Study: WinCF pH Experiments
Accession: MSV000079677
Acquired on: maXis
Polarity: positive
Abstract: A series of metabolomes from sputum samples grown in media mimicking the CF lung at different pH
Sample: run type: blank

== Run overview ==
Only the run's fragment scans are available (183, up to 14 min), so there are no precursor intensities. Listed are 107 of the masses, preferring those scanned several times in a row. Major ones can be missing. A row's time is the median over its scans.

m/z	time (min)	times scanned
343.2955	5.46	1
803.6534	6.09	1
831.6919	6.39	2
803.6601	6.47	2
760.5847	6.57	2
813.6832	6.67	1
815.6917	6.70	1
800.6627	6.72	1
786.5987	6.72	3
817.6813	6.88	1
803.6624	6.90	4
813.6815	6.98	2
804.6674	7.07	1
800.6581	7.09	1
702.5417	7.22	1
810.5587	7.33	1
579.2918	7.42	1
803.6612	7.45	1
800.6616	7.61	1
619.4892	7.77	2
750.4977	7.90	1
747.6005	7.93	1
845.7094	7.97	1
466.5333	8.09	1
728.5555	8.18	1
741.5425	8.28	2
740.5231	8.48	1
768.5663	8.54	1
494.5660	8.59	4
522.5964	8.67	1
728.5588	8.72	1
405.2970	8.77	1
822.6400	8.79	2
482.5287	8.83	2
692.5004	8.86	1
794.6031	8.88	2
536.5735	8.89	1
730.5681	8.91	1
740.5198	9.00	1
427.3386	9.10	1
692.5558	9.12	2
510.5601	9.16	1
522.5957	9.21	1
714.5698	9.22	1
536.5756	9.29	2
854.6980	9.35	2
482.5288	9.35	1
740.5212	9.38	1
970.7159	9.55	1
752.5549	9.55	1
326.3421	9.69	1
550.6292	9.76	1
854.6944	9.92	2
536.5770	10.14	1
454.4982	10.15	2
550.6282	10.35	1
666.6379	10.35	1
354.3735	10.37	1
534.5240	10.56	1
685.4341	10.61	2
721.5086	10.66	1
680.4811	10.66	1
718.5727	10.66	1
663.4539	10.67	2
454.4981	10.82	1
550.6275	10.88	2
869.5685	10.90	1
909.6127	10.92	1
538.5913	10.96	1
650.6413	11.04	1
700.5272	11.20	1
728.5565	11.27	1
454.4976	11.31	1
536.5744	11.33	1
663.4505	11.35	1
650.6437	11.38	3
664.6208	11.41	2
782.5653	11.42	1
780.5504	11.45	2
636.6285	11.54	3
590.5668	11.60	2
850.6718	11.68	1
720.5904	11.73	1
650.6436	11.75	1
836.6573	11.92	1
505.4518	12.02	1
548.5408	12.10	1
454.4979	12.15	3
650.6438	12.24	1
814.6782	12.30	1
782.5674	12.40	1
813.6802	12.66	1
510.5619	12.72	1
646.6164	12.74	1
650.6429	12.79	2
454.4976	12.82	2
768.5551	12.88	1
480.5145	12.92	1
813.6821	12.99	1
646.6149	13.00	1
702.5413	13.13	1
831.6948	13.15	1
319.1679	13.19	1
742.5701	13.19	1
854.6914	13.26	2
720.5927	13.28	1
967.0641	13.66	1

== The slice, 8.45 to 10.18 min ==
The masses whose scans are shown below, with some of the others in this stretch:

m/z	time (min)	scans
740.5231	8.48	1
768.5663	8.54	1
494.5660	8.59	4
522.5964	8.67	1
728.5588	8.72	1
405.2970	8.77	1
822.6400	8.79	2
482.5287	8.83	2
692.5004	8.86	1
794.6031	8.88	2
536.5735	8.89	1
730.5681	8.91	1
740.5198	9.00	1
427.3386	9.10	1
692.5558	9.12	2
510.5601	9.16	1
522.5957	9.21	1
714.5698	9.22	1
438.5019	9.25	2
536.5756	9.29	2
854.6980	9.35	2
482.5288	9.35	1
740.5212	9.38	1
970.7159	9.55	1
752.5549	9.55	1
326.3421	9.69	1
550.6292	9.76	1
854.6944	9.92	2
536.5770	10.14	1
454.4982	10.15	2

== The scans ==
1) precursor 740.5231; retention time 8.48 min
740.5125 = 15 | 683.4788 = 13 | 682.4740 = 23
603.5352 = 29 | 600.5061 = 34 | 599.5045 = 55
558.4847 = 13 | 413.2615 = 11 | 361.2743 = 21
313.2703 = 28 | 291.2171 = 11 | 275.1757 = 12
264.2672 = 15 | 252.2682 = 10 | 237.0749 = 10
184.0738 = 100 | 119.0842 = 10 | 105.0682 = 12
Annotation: The ion is C41H75NO8P+. Confidence 0.99.
Peak assignments: 603.5352 = C39H71O4+ | 599.5045 = C39H67O4+ | 361.2743 = C23H37O3+ | 291.2171 = C15H31O5+ | 275.1757 = C14H28O3P+ | 264.2672 = C18H34N+ | 252.2682 = C17H34N+ | 237.0749 = C12H13O5+

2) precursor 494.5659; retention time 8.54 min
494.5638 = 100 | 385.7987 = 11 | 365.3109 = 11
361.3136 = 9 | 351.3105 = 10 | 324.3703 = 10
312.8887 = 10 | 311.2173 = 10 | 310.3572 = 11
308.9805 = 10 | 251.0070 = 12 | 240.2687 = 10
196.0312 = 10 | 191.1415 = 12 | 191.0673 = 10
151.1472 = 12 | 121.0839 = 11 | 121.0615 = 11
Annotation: Ion formula probably C34H72N+.

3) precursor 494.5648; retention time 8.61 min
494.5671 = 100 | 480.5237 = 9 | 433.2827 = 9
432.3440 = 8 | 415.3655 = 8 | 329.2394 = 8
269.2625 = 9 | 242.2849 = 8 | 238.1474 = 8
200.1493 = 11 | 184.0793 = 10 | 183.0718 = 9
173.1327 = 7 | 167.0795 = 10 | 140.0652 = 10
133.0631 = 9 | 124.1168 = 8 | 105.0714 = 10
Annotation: Ion formula probably C34H72N+. A better scan would help confirm this.

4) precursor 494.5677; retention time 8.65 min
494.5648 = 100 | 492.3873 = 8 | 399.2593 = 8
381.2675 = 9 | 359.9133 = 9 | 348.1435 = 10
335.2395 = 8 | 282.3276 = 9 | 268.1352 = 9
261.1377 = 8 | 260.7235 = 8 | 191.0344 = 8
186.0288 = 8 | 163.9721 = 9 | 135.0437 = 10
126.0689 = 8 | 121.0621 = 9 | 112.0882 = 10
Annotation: Ion formula probably C34H72N+. A better scan would help confirm this.

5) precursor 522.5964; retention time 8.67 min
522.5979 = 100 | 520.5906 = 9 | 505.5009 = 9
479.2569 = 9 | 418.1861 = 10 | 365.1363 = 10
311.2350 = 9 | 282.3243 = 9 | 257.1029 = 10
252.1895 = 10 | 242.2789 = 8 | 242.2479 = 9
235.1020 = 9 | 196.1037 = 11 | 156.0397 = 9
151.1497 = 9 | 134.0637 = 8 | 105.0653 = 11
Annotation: Ion formula probably C36H76N+.

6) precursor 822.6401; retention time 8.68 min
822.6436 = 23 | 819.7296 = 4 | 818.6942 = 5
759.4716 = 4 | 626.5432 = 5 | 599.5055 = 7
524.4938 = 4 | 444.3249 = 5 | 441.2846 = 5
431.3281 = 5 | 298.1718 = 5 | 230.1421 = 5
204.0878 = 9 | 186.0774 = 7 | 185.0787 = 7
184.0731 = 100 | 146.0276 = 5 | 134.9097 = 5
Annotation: ether phosphatidylcholine; PC O-40:5; C48H88NO7P; [M+H]+.
Peak assignments: 822.6436 = precursor | 599.5055 = C39H67O4+

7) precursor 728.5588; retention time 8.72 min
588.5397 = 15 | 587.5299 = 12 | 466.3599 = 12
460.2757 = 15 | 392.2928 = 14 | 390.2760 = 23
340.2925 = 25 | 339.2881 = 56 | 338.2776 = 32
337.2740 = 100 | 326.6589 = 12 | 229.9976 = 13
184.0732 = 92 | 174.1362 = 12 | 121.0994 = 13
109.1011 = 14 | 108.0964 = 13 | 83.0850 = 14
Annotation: Ion formula probably C41H79NO7P+. Confidence 0.82.
Peak assignments: 390.2760 = C20H41NO4P+ | 339.2881 = C21H39O3+ | 337.2740 = C21H37O3+ | 229.9976 = C8H7O6P+• | 109.1011 = C8H13+ | 83.0850 = C6H11+

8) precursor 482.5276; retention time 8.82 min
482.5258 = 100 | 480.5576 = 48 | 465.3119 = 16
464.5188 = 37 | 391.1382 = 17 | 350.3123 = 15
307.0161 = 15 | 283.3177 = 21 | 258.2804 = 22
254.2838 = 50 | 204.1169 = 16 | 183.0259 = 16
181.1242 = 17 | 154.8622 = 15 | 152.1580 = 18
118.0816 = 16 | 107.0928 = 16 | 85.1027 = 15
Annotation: The ion is C32H68NO+. A better scan would help confirm this. Much of the strong signal is not assigned to this ion.

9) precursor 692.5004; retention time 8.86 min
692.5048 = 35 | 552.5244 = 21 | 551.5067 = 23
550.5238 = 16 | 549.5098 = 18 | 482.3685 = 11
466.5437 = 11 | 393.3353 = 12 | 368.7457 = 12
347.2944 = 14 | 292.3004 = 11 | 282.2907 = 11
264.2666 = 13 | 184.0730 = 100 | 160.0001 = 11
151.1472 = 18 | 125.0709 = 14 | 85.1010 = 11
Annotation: Fragments with one fitting formula: 85.1010 C6H13+.

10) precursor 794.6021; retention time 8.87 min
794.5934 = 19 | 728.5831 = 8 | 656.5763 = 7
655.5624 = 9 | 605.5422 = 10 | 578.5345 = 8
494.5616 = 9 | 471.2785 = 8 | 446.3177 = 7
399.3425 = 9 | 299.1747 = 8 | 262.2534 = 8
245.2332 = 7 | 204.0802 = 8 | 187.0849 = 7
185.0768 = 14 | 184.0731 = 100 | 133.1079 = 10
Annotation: Level 3: PC O-38:5 | C46H84NO7P | [M+H]+. Only the total of carbons and double bonds is known.
Peak assignments: 656.5763 = C39H79NO4P+ | 655.5624 = C43H75O4+ | 262.2534 = C18H32N+ | 204.0802 = C15H10N+

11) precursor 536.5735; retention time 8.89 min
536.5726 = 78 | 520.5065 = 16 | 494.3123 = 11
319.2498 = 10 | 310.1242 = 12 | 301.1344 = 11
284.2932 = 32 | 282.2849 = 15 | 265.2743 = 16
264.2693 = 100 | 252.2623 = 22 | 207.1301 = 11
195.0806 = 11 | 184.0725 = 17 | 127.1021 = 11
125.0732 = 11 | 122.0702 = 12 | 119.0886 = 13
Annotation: Ion formula probably C36H74NO+. A better scan would help confirm this.

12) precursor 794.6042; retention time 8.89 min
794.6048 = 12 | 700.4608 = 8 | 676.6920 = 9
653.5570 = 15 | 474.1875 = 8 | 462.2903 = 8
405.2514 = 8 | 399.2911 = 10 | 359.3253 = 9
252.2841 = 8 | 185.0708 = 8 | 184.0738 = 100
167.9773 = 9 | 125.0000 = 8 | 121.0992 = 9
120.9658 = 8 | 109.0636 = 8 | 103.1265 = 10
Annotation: Lipid: PC O-38:5 (C46H84NO7P, [M+H]+). Sum composition; the individual chains are not resolved.
Peak assignments: 794.6048 = precursor | 125.0000 = C2H6O4P+ | 109.0636 = C7H9O+

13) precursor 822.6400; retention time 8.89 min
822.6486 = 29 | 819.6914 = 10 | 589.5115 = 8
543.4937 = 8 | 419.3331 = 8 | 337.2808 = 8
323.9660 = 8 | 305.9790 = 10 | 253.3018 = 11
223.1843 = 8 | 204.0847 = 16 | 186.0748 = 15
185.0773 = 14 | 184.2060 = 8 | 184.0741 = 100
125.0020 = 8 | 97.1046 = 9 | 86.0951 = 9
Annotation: Lipid: PC O-40:5 (C48H88NO7P, [M+H]+).
Peak assignments: 419.3331 = C30H43O+ | 186.0748 = C8H12NO4+ | 184.2060 = C12H26N+

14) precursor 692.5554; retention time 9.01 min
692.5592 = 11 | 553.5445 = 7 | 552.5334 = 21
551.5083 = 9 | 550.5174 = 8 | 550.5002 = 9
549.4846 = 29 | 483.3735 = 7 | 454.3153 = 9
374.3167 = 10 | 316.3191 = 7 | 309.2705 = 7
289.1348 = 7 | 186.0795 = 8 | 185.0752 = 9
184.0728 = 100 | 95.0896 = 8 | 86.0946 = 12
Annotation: Level 3: PC O-30:0 | C38H78NO7P | [M+H]+.
Peak assignments: 692.5592 = precursor | 552.5334 = C35H70NO3+ | 550.5174 = C35H68NO3+ | 549.4846 = C35H65O4+ | 316.3191 = C19H42NO2+

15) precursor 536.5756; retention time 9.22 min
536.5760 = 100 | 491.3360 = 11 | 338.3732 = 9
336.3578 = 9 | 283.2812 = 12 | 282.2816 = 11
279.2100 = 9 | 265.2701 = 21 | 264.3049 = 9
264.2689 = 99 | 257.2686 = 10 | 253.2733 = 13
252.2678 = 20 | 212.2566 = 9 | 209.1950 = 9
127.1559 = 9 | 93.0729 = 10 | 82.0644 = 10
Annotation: Ion formula probably C36H74NO+. A better scan would help confirm this. Confidence 0.68.
Ranked candidates for C36H73NO [M+H]+: N-octadecyloctadecanamide, CCCCCCCCCCCCCCCCCCNC(=O)CCCCCCCCCCCCCCCCC, p=0.13 | 16-methyl-N-(16-methylheptadecyl)heptadecanamide, CC(C)CCCCCCCCCCCCCCCNC(=O)CCCCCCCCCCCCCCC(C)C, p=0.05 | other, p=0.82
Peak assignments: 536.5760 = precursor | 264.2689 = C18H34N+ | 252.2678 = C17H34N+ | 82.0644 = C5H8N+

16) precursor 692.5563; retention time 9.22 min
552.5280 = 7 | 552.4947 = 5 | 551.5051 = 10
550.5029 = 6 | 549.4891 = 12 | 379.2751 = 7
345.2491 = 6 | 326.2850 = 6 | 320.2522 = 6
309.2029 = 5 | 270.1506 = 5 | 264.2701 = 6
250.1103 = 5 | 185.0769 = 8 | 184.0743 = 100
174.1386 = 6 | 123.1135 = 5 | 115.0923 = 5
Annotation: Level 3: PC O-30:0 | C38H78NO7P | [M+H]+.
Peak assignments: 552.4947 = C34H66NO4+ | 551.5051 = C35H67O4+ | 549.4891 = C35H65O4+ | 326.2850 = C23H36N+

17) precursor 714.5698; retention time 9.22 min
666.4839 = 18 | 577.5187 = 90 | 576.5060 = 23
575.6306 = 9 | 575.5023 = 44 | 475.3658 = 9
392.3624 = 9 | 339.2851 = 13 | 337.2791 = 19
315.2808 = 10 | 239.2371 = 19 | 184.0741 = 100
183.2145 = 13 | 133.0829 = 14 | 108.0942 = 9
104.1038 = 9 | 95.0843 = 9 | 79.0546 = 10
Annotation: Fragments with one fitting formula: 79.0546 C6H7+.

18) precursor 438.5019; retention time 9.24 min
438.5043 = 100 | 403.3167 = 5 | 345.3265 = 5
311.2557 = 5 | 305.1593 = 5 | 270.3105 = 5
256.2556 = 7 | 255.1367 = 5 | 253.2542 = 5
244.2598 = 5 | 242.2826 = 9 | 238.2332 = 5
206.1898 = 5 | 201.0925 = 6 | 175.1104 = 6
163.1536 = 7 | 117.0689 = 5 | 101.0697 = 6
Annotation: Ion formula probably C30H64N+. A better scan would help confirm this.

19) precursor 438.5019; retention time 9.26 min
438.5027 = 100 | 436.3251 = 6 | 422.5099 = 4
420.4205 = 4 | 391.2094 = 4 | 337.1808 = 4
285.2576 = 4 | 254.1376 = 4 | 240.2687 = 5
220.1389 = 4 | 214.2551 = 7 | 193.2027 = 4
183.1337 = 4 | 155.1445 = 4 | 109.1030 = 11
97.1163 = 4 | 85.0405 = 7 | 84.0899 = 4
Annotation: Ion formula probably C30H64N+. A better scan would help confirm this.

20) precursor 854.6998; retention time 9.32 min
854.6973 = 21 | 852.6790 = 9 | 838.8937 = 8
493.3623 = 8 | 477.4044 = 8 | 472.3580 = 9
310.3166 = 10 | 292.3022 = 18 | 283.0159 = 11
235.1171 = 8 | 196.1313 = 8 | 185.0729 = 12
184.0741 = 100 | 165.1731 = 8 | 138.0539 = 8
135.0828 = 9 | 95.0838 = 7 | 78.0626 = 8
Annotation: Ion formula probably C50H97NO7P+. Confidence 0.57.
Peak assignments: 854.6973 = precursor | 493.3623 = C26H54O6P+ | 477.4044 = C27H58O4P+ | 138.0539 = C7H8NO2+

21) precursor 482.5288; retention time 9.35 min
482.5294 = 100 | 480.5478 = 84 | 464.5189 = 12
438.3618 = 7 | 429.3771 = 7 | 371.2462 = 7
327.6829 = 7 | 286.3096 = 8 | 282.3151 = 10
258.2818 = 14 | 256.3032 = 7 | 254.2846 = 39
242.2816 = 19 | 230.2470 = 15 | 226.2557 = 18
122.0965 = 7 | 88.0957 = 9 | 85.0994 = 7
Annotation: The ion is C32H68NO+. A better scan would help confirm this.

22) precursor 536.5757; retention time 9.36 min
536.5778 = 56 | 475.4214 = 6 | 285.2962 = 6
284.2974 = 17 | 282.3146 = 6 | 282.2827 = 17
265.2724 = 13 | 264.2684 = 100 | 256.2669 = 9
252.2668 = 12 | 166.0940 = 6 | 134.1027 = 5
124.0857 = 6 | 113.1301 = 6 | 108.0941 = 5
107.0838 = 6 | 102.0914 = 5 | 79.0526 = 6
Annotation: Ion formula probably C36H74NO+. Confidence 0.57.
Peak assignments: 536.5778 = precursor | 282.3146 = C19H40N+ | 264.2684 = C18H34N+ | 252.2668 = C17H34N+ | 102.0914 = C5H12NO+

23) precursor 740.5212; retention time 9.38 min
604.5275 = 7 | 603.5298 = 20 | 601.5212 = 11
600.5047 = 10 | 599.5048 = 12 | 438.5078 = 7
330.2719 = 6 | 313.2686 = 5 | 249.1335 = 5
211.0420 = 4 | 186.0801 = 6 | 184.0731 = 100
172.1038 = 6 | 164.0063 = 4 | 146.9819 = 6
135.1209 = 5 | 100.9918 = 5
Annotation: The ion is C41H75NO8P+. Confidence 0.98.
Peak assignments: 604.5275 = C38H70NO4+ | 601.5212 = C39H69O4+ | 599.5048 = C39H67O4+

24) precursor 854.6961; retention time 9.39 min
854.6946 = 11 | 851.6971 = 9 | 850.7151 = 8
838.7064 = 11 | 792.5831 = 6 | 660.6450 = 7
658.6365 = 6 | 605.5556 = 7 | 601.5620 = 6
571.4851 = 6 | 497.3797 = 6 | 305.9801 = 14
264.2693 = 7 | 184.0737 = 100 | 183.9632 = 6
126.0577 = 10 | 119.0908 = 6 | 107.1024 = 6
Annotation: ether phosphatidylcholine; PC O-42:3; C50H96NO7P; [M+H]+. Only the total of carbons and double bonds is known.
Peak assignments: 854.6946 = precursor | 571.4851 = C34H68O4P+ | 264.2693 = C18H34N+ | 183.9632 = C2H3NO7P+

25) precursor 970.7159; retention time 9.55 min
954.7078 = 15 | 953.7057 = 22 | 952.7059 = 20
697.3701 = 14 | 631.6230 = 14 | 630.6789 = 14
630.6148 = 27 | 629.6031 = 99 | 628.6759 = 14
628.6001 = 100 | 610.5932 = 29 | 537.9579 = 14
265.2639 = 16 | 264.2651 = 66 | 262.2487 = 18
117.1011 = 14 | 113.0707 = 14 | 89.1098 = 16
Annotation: Probably Hex2Cer 42:3;O2, C54H99NO13, as [M+H]+. Confidence 0.85.
Peak assignments: 952.7059 = C54H98NO12+ loss of H2O | 630.6148 = C42H80NO2+ | 629.6031 = C39H81O5+ | 628.6759 = C44H86N+ | 628.6001 = C42H78NO2+ | 610.5932 = C42H76NO+

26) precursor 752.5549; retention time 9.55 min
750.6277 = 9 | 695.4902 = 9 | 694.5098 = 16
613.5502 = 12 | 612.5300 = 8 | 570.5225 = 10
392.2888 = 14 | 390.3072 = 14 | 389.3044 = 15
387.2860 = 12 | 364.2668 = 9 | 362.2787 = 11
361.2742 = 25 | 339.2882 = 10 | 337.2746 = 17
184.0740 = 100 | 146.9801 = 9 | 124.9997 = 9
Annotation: Ion formula probably C43H79NO7P+. A better scan would help confirm this. Confidence 0.67.
Peak assignments: 570.5225 = C38H68NO2+ | 389.3044 = C25H41O3+ | 361.2742 = C23H37O3+ | 339.2882 = C21H39O3+ | 337.2746 = C21H37O3+ | 124.9997 = C2H6O4P+

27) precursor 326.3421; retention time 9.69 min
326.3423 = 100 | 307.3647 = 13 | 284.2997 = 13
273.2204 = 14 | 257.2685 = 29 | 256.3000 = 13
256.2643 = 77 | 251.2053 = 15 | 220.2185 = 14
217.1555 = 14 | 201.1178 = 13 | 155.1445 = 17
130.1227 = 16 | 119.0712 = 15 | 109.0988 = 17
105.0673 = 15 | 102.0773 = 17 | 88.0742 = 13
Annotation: [M+H]+ of C21H43NO; a weak lead is amylamine-C16:0, CCCCCCCCCCCCCCCC(=O)NCCCCC or something close to it. Much of the strong signal is not assigned to this ion.

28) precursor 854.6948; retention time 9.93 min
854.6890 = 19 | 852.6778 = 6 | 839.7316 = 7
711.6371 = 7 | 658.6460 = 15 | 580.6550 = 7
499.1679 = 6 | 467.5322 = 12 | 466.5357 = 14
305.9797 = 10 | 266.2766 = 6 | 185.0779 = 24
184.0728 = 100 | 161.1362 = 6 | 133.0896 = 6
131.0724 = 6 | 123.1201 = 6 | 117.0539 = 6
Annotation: Lipid: PC O-42:3 (C50H96NO7P, [M+H]+).
Peak assignments: 854.6890 = precursor | 658.6460 = C44H84NO2+ | 466.5357 = C32H68N+ | 117.0539 = C5H9O3+

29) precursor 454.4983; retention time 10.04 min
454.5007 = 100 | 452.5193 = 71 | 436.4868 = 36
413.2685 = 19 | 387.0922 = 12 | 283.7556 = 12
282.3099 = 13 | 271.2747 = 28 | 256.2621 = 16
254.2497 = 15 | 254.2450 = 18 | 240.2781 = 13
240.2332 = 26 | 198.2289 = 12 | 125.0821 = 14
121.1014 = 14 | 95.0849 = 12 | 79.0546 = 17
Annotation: Ion formula probably C30H64NO+. A better scan would help confirm this. Much of the strong signal is not assigned to this ion.

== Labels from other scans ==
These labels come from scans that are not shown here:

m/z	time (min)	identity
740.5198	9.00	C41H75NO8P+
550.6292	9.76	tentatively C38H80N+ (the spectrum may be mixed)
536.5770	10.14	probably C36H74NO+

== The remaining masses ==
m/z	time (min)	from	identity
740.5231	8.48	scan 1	C41H75NO8P+
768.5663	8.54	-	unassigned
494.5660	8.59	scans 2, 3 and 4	tentatively C34H72N+
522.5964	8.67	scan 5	tentatively C36H76N+
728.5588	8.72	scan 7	tentatively C41H79NO7P+
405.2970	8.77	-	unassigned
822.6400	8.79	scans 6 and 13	PC O-40:5, C48H88NO7P [M+H]+
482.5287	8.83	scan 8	probably C32H68NO+ (the spectrum may be mixed)
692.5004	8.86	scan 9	unassigned
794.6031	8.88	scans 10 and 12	PC O-38:5, C46H84NO7P [M+H]+
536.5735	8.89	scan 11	tentatively C36H74NO+
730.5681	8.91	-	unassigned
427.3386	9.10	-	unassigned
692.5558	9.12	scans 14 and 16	PC O-30:0, C38H78NO7P [M+H]+
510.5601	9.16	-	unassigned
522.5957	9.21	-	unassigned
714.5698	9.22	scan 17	unassigned
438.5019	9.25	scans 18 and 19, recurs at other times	tentatively C30H64N+ (perhaps background, or a peak's tail)
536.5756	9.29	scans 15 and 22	tentatively C36H74NO+
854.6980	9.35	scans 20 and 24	PC O-42:3, C50H96NO7P [M+H]+
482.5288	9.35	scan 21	probably C32H68NO+
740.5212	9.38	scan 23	C41H75NO8P+
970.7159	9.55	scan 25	likely Hex2Cer 42:3;O2, C54H99NO13 [M+H]+
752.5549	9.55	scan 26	tentatively C43H79NO7P+
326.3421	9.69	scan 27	tentatively amylamine-C16:0 or an isomer, C21H43NO [M+H]+ (the spectrum may be mixed), usually a lab contaminant
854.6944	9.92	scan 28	PC O-42:3, C50H96NO7P [M+H]+
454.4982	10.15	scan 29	tentatively C30H64NO+ (the spectrum may be mixed)